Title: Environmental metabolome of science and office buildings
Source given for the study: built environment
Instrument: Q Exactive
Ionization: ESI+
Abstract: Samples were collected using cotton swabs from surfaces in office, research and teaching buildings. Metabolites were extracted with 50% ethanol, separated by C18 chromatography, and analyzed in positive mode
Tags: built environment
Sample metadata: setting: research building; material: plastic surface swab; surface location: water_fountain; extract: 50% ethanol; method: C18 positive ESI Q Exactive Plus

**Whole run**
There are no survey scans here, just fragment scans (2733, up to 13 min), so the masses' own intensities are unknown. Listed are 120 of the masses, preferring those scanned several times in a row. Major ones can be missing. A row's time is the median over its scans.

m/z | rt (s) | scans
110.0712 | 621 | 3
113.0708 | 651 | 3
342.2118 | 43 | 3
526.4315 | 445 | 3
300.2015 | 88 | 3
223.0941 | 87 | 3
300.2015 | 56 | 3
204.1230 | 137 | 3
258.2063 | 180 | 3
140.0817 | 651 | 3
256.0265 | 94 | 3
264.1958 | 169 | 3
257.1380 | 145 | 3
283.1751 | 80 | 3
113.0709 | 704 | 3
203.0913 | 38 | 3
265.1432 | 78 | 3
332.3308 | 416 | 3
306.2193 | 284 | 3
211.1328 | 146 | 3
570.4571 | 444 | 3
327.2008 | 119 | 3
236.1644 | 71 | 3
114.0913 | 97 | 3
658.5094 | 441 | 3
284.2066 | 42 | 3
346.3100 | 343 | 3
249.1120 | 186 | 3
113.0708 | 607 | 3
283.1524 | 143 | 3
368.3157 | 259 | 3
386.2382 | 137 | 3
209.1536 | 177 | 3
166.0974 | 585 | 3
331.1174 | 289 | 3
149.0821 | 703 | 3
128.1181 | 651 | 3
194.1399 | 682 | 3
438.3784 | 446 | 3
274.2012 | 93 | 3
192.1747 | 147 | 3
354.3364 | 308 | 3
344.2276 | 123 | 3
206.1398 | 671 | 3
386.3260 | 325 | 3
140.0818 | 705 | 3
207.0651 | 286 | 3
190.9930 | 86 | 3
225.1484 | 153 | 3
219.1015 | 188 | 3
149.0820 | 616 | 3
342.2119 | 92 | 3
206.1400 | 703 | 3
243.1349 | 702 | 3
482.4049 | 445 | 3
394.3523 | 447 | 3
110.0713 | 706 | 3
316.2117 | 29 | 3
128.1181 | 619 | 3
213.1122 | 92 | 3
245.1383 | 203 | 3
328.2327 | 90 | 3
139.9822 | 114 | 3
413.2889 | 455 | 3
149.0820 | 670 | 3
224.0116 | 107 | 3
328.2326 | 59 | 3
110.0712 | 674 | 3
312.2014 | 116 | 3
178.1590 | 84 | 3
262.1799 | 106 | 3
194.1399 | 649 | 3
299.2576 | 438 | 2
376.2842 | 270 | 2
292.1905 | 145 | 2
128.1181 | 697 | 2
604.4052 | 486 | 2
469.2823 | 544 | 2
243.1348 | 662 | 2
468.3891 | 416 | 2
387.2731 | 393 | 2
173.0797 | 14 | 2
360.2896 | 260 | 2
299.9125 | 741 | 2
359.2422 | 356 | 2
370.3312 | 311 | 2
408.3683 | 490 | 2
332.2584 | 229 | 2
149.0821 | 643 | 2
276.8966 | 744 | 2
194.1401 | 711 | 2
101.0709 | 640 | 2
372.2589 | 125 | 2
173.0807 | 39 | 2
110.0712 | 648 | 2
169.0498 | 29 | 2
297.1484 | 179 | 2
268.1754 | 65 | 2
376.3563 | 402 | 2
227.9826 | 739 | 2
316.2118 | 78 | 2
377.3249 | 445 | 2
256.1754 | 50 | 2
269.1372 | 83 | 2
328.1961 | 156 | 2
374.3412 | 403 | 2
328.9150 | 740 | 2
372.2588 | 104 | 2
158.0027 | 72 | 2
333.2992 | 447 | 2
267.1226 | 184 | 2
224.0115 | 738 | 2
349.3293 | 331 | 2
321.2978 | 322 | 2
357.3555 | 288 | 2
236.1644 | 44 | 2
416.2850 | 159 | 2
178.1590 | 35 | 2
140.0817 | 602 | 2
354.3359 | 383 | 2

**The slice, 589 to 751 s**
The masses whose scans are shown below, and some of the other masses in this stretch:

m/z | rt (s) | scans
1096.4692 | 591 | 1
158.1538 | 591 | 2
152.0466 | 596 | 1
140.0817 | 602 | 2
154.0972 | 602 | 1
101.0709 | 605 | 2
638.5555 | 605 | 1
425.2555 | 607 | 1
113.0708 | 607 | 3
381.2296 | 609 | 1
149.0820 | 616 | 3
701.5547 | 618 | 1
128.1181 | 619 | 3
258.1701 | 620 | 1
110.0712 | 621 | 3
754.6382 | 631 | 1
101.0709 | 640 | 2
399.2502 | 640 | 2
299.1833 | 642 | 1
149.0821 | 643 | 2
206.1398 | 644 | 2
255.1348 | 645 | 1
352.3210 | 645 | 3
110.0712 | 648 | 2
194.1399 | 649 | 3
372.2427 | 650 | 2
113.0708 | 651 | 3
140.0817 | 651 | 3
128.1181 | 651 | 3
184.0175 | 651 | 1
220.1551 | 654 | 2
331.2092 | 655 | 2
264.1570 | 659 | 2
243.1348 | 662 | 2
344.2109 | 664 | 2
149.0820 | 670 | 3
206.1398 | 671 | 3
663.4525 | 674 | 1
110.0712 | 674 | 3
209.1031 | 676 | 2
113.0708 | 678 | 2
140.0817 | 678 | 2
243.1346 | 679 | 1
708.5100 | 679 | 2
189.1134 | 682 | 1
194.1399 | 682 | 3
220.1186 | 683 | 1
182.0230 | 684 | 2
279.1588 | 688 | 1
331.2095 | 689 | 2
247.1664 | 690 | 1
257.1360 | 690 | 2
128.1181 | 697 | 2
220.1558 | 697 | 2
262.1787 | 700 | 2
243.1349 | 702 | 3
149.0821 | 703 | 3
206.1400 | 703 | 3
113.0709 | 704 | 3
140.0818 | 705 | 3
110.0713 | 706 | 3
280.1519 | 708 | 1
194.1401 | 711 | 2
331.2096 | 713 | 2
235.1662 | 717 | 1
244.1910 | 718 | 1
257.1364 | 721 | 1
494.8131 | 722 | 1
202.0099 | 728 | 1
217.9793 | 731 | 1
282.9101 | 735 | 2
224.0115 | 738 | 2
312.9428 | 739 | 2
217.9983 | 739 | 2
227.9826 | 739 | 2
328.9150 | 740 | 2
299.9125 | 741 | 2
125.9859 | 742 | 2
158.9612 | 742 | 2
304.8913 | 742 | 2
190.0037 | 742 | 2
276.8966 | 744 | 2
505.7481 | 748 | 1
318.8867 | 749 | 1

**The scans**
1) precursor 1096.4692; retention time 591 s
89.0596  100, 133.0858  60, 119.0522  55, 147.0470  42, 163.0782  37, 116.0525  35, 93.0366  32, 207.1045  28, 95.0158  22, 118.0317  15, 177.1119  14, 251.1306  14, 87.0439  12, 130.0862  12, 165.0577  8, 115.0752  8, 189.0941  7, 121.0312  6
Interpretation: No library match. No confident formula. By mass alone: 133.0858 C6H13O3+, 130.0862 C6H12NO2+, 115.0752 C6H11O2+, 89.0596 C4H9O2+, 87.0439 C4H7O2+. Often a marker: 133.0858 (polyethylene glycol unit), 89.0596 (polyethylene glycol unit); isomers are possible.

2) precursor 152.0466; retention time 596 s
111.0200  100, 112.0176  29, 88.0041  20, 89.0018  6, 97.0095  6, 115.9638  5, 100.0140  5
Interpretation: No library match. Candidate ion formulas, none certain: C9H7NNa+, score 0.08.

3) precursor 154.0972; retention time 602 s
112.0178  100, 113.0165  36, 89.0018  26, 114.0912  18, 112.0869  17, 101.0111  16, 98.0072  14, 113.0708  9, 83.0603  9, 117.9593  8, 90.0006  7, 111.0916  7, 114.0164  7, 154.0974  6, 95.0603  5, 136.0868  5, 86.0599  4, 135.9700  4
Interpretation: Composition C7H12N3O+; not identified further. This scan alone may not settle the call. Some main peaks are unassigned, so the spectrum may be mixed.

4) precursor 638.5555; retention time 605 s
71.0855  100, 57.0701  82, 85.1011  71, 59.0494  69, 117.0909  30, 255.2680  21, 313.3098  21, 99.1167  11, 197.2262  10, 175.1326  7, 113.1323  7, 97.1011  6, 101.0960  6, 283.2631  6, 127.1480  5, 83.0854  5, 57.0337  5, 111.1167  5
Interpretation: Ion C35H76NO8+, likely [M+NH4]+ of C35H72O8; structure open. (p = 0.89). Likely class: Organooxygen compounds.
Annotated peaks:
  57.0337 C3H5O+
  57.0701 C4H9+
  59.0494 C3H7O+
  71.0855 C5H11+
  83.0854 C6H11+
  85.1011 C6H13+
  97.1011 C7H13+
  99.1167 C7H15+
  101.0960 C6H13O+
  111.1167 C8H15+
  113.1323 C8H17+
  117.0909 C6H13O2+
  127.1480 C9H19+
  175.1326 C9H19O3+
  197.2262 C14H29+
  255.2680 C17H35O+
  283.2631 C18H35O2+
  313.3098 C20H41O2+
Ranked candidates for C35H72O8 [M+NH4]+:
  CCCCCCCCCCCCCCOCC(C)OCC(C)OCC(C)OCC(C)OCC(C)OCC(C)OCC(C)O (in silico) (0.16)
  not listed (0.84)

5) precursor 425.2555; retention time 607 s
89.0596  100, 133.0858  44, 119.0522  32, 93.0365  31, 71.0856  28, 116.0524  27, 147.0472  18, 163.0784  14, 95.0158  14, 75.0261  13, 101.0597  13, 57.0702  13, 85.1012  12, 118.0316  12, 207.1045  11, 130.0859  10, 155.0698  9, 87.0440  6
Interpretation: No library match. No confident formula. By mass alone: 155.0698 C8H11O3+, 133.0858 C6H13O3+, 130.0859 C6H12NO2+, 101.0597 C5H9O2+, 89.0596 C4H9O2+, 87.0440 C4H7O2+, 85.1012 C6H13+, 71.0856 C5H11+, 57.0702 C4H9+. Often a marker: 133.0858 (polyethylene glycol unit), 89.0596 (polyethylene glycol unit); isomers are possible.

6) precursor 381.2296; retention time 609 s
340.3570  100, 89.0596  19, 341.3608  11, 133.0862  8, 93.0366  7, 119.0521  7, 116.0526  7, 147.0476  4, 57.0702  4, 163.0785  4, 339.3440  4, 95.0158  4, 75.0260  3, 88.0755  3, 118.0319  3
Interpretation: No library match. No confident formula. By mass alone: 133.0862 C6H13O3+, 89.0596 C4H9O2+. Often a marker: 89.0596 (polyethylene glycol unit); isomers are possible.

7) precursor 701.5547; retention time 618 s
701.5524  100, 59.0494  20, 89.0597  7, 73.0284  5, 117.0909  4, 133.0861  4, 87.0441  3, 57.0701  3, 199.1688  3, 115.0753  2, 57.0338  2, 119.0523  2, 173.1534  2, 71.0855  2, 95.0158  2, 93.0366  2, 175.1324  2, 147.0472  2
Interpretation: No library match. Candidate ion formulas, none certain: C40H77O9+, score 0.65. The first would be C40H76O9 as [M+H]+. Under C40H77O9+: fragments: 199.1688 C12H23O2+, 175.1324 C9H19O3+, 173.1534 C10H21O2+, 117.0909 C6H13O2+, 115.0753 C6H11O2+, 87.0441 C4H7O2+, 73.0284 C3H5O2+, 71.0855 C5H11+, 59.0494 C3H7O+, 57.0701 C4H9+, 57.0338 C3H5O+.

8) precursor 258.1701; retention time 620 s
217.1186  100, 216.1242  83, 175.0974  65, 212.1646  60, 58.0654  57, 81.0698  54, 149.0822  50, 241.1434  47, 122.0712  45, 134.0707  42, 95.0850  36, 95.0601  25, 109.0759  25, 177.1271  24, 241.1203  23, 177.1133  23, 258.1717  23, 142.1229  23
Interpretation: Best ion formula, uncertain: C13H24NO4+.

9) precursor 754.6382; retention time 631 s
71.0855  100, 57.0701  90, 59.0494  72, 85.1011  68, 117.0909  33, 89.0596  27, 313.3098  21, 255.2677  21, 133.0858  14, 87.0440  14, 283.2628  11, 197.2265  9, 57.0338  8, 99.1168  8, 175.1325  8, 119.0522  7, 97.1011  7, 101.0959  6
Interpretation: Ion C41H88NO10+, likely [M+NH4]+ of C41H84O10; structure open. (p = 0.83). Likely class: Organooxygen compounds.
Annotated peaks:
  57.0338 C3H5O+
  57.0701 C4H9+
  59.0494 C3H7O+
  71.0855 C5H11+
  85.1011 C6H13+
  87.0440 C4H7O2+
  97.1011 C7H13+
  99.1168 C7H15+
  101.0959 C6H13O+
  117.0909 C6H13O2+
  175.1325 C9H19O3+
  197.2265 C14H29+
  255.2677 C17H35O+
  283.2628 C18H35O2+
  313.3098 C20H41O2+
Ranked candidates for C41H84O10 [M+NH4]+:
  CCCCCCCCCCCCCCOCC(C)OCC(C)OCC(C)OCC(C)OCC(C)OCC(C)OCC(C)OCC(C)OCC(C)O (in silico) (0.15)
  not listed (0.85)

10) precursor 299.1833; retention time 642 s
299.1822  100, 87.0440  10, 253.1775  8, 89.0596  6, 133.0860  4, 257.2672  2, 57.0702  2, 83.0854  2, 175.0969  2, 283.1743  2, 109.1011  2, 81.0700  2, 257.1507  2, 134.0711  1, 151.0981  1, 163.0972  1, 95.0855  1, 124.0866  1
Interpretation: Ion C14H28NaO5+, likely [M+Na]+ of C14H28O5; structure open. This ion alone may not settle the call. (p = 0.81).
Annotated peaks:
  57.0702 C4H9+
  81.0700 C6H9+
  83.0854 C6H11+
  87.0440 C4H7O2+
  89.0596 C4H9O2+
  95.0855 C7H11+
  109.1011 C8H13+
  133.0860 C6H13O3+
  163.0972 C7H15O4+
  175.0969 C8H15O4+
  253.1775 C13H26NaO3+
  299.1822 C14H28NaO5+ precursor

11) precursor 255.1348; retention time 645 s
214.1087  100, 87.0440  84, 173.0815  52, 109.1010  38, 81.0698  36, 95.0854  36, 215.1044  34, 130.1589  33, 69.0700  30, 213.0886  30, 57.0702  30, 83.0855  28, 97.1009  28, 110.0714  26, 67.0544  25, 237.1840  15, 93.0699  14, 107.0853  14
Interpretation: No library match. No confident formula. Mass differences fit C3H6 to 213.0886. By mass alone: 110.0714 C5H8N3+, 109.1010 C8H13+, 107.0853 C8H11+, 97.1009 C7H13+, 95.0854 C7H11+, 93.0699 C7H9+, 87.0440 C4H7O2+, 83.0855 C6H11+, 81.0698 C6H9+, 69.0700 C5H9+, 67.0544 C5H7+, 57.0702 C4H9+. Often a marker: 110.0714 (histidine immonium); isomers are possible.

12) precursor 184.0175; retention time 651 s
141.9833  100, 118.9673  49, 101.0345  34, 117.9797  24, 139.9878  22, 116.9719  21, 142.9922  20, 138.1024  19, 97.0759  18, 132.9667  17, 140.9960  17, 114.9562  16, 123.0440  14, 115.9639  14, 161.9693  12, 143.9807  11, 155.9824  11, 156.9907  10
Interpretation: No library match. No confident formula. By mass alone: 123.0440 C7H7O2+.

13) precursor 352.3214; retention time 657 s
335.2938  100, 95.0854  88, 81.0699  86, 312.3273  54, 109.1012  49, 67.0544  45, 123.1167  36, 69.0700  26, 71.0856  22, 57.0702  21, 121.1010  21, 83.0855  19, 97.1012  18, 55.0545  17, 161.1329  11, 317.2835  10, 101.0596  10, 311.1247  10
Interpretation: A weak lead: FA 22:3, C22H38O2, [M+NH4]+. (p = 0.51).
Annotated peaks:
  55.0545 C4H7+
  57.0702 C4H9+
  67.0544 C5H7+
  69.0700 C5H9+
  71.0856 C5H11+
  81.0699 C6H9+
  83.0855 C6H11+
  95.0854 C7H11+
  97.1012 C7H13+
  101.0596 C5H9O2+
  109.1012 C8H13+
  121.1010 C9H13+
  123.1167 C9H15+
  161.1329 C12H17+
  317.2835 C22H37O+
  335.2938 C22H39O2+

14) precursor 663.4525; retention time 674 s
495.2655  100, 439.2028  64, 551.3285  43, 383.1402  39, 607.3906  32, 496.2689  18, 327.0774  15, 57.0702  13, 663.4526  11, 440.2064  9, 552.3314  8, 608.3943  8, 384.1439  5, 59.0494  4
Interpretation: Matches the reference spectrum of Tris(2,4-di-tert-butylphenyl)phosphate. Formula C42H63O4P, ion [M+H]+, structure CC(C)(C)c1ccc(OP(=O)(Oc2ccc(C(C)(C)C)cc2C(C)(C)C)Oc2ccc(C(C)(C)C)cc2C(C)(C)C)c(C(C)(C)C)c1. (Organic acids and derivatives > Organic phosphoric acids and derivatives).
Annotated peaks:
  327.0774 C18H16O4P+
  383.1402 C22H24O4P+
  439.2028 C26H32O4P+
  495.2655 C30H40O4P+
  551.3285 C34H48O4P+
  607.3906 C38H56O4P+
  663.4526 C42H64O4P+ precursor

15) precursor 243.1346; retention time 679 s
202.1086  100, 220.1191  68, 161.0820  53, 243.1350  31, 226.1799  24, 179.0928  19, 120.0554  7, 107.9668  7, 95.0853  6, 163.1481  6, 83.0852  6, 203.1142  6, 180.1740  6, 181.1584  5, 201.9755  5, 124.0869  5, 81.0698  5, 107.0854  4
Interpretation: Composition C12H15N6+; not identified further. This ion alone may not settle the call. (p = 0.96).
Annotated peaks:
  81.0698 C6H9+
  83.0852 C6H11+
  95.0853 C7H11+
  107.0854 C8H11+
  120.0554 C6H6N3+
  124.0869 C6H10N3+
  161.0820 C8H9N4+
  202.1086 C10H12N5+
  243.1350 C12H15N6+ precursor

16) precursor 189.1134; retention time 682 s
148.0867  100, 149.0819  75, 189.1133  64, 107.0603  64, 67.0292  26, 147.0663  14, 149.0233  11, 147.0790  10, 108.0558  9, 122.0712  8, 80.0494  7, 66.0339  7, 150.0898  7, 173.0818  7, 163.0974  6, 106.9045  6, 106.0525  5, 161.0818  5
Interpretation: Composition C10H13N4+; not identified further. (p = 0.97).
Annotated peaks:
  66.0339 C4H4N+
  67.0292 C3H3N2+
  80.0494 C5H6N+
  107.0603 C6H7N2+
  108.0558 C5H6N3+
  122.0712 C6H8N3+
  147.0663 C7H7N4+
  148.0867 C8H10N3+
  149.0819 C7H9N4+
  161.0818 C8H9N4+
  163.0974 C8H11N4+
  173.0818 C9H9N4+
  189.1133 C10H13N4+ precursor

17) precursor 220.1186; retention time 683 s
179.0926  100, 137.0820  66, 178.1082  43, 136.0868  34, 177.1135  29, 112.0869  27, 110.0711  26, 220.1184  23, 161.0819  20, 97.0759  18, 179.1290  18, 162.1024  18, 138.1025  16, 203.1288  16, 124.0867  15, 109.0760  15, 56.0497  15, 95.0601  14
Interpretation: Best ion formula, uncertain: C10H14N5O+. (p = 0.69).
Annotated peaks:
  56.0497 C3H6N+
  95.0601 C5H7N2+
  97.0759 C5H9N2+
  109.0760 C6H9N2+
  110.0711 C5H8N3+
  112.0869 C5H10N3+
  124.0867 C6H10N3+
  136.0868 C7H10N3+
  137.0820 C6H9N4+
  138.1025 C7H12N3+
  161.0819 C8H9N4+
  162.1024 C9H12N3+
  178.1082 C8H12N5+
  179.0926 C8H11N4O+
  220.1184 C10H14N5O+ precursor

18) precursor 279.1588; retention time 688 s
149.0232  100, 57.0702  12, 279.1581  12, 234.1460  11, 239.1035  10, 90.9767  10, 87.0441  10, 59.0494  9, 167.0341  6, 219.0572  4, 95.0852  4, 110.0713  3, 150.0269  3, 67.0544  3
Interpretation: Ion C16H23O4+, likely [M+H]+ of C16H22O4; structure open. (p = 0.94). Likely class: Benzene and substituted derivatives.
Annotated peaks:
  57.0702 C4H9+
  59.0494 C3H7O+
  87.0441 C4H7O2+
  149.0232 C8H5O3+
  167.0341 C8H7O4+
  279.1581 C16H23O4+ precursor
Ranked candidates for C16H22O4 [M+H]+:
  MEHP, CCCCC(CC)COC(=O)c1ccccc1C(=O)O (0.05)
  Dibutyl phthalate, CCCCOC(=O)c1ccccc1C(=O)OCCCC (0.05)
  Diisobutyl phthalate, CC(C)COC(=O)c1ccccc1C(=O)OCC(C)C (0.04)
  not listed (0.86)

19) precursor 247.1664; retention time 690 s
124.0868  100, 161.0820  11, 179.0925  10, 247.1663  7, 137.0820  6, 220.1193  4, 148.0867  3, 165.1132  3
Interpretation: Composition C12H19N6+; not identified further. (p = 0.97).
Annotated peaks:
  124.0868 C6H10N3+
  137.0820 C6H9N4+
  161.0820 C8H9N4+
  247.1663 C12H19N6+ precursor

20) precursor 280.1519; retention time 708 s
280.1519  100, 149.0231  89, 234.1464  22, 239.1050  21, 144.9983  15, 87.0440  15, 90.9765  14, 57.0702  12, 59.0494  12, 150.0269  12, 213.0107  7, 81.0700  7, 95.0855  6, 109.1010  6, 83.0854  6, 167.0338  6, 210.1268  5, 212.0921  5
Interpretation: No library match. No confident formula. Mass differences fit CH2O2 to 234.1464. By mass alone: 109.1010 C8H13+, 95.0855 C7H11+, 87.0440 C4H7O2+, 83.0854 C6H11+, 81.0700 C6H9+, 59.0494 C3H7O+, 57.0702 C4H9+.

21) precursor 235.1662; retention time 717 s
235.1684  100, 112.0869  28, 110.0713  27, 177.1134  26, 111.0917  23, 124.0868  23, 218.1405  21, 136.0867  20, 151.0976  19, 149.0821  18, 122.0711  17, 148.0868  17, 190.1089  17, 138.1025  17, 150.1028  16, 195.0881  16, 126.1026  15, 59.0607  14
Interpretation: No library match. Candidate ion formulas, none certain: C11H19N6+, score 0.65. Under C11H19N6+: assigned ions: 218.1405 C11H16N5+, 190.1089 C9H12N5+, 151.0976 C7H11N4+, 150.1028 C8H12N3+, 149.0821 C7H9N4+, 148.0868 C8H10N3+, 138.1025 C7H12N3+, 136.0867 C7H10N3+, 126.1026 C6H12N3+, 124.0868 C6H10N3+, 122.0711 C6H8N3+, 112.0869 C5H10N3+, 111.0917 C6H11N2+, 110.0713 C5H8N3+, 59.0607 C2H7N2+. Mass differences fit NH3 to 218.1405, C2H7N to 190.1089.

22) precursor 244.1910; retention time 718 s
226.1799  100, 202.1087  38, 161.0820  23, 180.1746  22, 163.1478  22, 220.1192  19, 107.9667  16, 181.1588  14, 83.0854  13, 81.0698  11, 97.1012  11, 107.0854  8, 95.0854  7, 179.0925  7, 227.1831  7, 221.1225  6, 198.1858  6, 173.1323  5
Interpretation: Ion C13H26NO3+, likely [M+H]+ of C13H25NO3; structure open. (p = 0.89).
Annotated peaks:
  81.0698 C6H9+
  83.0854 C6H11+
  95.0854 C7H11+
  97.1012 C7H13+
  107.0854 C8H11+
  163.1478 C12H19+
  173.1323 C13H17+
  180.1746 C12H22N+
  181.1588 C12H21O+
  198.1858 C12H24NO+
  226.1799 C13H24NO2+
Ranked candidates for C13H25NO3 [M+H]+:
  13-amino-13-oxotridecanoic acid, NC(=O)CCCCCCCCCCCC(=O)O (in silico) (0.13)
  12-formamidododecanoic acid, O=CNCCCCCCCCCCCC(=O)O (0.03)
  not listed (0.84)

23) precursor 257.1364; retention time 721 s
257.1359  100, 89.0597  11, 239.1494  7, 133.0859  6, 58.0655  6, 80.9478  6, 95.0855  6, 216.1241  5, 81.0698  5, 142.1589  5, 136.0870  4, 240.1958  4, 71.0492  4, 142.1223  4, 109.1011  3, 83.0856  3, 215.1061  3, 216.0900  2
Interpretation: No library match. No confident formula. By mass alone: 136.0870 C7H10N3+, 133.0859 C6H13O3+, 109.1011 C8H13+, 95.0855 C7H11+, 89.0597 C4H9O2+, 83.0856 C6H11+, 81.0698 C6H9+, 71.0492 C4H7O+, 58.0655 C3H8N+. Often a marker: 133.0859 (polyethylene glycol unit), 89.0597 (polyethylene glycol unit); isomers are possible.

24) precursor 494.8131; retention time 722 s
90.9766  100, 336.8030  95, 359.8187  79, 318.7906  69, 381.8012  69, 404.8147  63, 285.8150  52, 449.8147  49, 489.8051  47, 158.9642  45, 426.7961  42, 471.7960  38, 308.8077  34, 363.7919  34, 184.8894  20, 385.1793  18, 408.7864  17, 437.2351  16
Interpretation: Likely inorganic or metal-containing ion. (p = 0.80)

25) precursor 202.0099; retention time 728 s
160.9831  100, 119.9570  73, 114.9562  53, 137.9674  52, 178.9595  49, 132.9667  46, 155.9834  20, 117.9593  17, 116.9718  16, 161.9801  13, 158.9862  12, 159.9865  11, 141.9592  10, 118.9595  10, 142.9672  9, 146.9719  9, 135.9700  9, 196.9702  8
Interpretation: Likely inorganic or metal-containing ion. (p = 0.80)

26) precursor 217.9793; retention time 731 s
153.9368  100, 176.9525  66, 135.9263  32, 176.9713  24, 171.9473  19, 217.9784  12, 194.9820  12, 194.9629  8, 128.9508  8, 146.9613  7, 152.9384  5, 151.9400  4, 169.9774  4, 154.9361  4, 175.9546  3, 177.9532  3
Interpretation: Likely inorganic or metal-containing ion. (p = 0.80)

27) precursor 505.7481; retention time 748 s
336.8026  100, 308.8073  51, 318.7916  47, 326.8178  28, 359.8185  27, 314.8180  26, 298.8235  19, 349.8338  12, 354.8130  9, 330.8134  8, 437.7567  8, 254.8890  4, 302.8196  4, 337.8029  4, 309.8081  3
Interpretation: Likely inorganic or metal-containing ion. (p = 0.80)

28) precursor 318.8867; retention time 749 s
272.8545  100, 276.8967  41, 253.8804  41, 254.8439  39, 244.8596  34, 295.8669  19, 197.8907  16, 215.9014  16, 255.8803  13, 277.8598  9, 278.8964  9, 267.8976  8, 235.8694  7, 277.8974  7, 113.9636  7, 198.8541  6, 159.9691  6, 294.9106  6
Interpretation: Likely inorganic or metal-containing ion. (p = 0.80)

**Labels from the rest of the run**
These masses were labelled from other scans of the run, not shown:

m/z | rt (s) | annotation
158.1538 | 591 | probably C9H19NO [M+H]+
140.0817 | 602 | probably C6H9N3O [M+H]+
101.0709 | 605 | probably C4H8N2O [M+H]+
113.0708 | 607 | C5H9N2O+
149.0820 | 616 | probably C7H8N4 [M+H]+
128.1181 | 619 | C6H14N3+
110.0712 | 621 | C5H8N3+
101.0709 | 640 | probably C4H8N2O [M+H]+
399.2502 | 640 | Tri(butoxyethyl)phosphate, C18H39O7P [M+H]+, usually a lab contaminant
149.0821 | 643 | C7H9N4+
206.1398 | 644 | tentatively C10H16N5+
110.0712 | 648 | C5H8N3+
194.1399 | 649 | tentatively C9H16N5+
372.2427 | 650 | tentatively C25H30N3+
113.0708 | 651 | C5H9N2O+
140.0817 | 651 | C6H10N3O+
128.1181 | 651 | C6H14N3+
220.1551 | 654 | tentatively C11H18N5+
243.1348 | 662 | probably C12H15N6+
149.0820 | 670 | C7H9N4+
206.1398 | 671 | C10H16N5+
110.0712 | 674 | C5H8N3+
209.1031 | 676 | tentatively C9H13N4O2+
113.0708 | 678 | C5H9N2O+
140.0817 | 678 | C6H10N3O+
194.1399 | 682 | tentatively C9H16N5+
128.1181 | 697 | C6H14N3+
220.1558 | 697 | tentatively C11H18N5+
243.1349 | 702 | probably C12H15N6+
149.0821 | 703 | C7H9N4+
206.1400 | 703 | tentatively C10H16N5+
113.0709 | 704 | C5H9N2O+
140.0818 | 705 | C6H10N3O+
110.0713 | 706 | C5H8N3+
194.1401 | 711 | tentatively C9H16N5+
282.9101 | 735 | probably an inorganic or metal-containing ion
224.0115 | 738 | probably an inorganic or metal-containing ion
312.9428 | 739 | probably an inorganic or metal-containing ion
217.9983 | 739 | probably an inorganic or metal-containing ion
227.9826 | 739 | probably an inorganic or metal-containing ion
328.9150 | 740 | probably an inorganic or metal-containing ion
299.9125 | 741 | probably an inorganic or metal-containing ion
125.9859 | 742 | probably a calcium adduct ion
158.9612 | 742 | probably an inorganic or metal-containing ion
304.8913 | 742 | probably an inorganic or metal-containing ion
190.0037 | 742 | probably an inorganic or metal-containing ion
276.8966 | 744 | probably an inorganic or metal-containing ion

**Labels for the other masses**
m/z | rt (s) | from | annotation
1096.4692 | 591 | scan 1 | not assigned
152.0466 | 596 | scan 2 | not assigned
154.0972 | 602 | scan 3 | probably C7H12N3O+ (the spectrum may be mixed)
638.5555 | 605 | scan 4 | probably C35H72O8 [M+NH4]+
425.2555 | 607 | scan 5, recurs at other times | not assigned (perhaps background, or a peak's tail)
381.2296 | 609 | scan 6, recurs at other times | not assigned (perhaps background, or a peak's tail)
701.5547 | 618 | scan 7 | not assigned
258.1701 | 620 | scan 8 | tentatively C13H24NO4+
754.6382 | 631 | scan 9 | probably C41H84O10 [M+NH4]+
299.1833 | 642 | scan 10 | probably C14H28O5 [M+Na]+
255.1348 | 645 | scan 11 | not assigned
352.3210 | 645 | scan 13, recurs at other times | tentatively FA 22:3, C22H38O2 [M+NH4]+ (perhaps background, or a peak's tail)
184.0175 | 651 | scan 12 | not assigned
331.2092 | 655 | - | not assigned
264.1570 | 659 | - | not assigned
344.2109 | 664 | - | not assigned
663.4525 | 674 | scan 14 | putatively Tris(2,4-di-tert-butylphenyl)phosphate, C42H63O4P [M+H]+, usually a lab contaminant
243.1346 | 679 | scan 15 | probably C12H15N6+
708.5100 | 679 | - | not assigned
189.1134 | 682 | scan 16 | C10H13N4+
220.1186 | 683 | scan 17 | tentatively C10H14N5O+
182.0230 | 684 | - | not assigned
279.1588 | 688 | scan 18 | probably C16H22O4 [M+H]+
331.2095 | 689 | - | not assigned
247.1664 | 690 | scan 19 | C12H19N6+
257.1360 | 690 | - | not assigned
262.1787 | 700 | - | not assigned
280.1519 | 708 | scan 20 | not assigned
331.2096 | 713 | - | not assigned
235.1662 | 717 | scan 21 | not assigned
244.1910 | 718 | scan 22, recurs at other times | probably C13H25NO3 [M+H]+ (perhaps background, or a peak's tail)
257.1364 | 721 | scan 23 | not assigned
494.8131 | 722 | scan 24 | probably an inorganic or metal-containing ion
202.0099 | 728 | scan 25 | probably an inorganic or metal-containing ion
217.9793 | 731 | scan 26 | probably an inorganic or metal-containing ion
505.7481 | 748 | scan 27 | probably an inorganic or metal-containing ion
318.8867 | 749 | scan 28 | probably an inorganic or metal-containing ion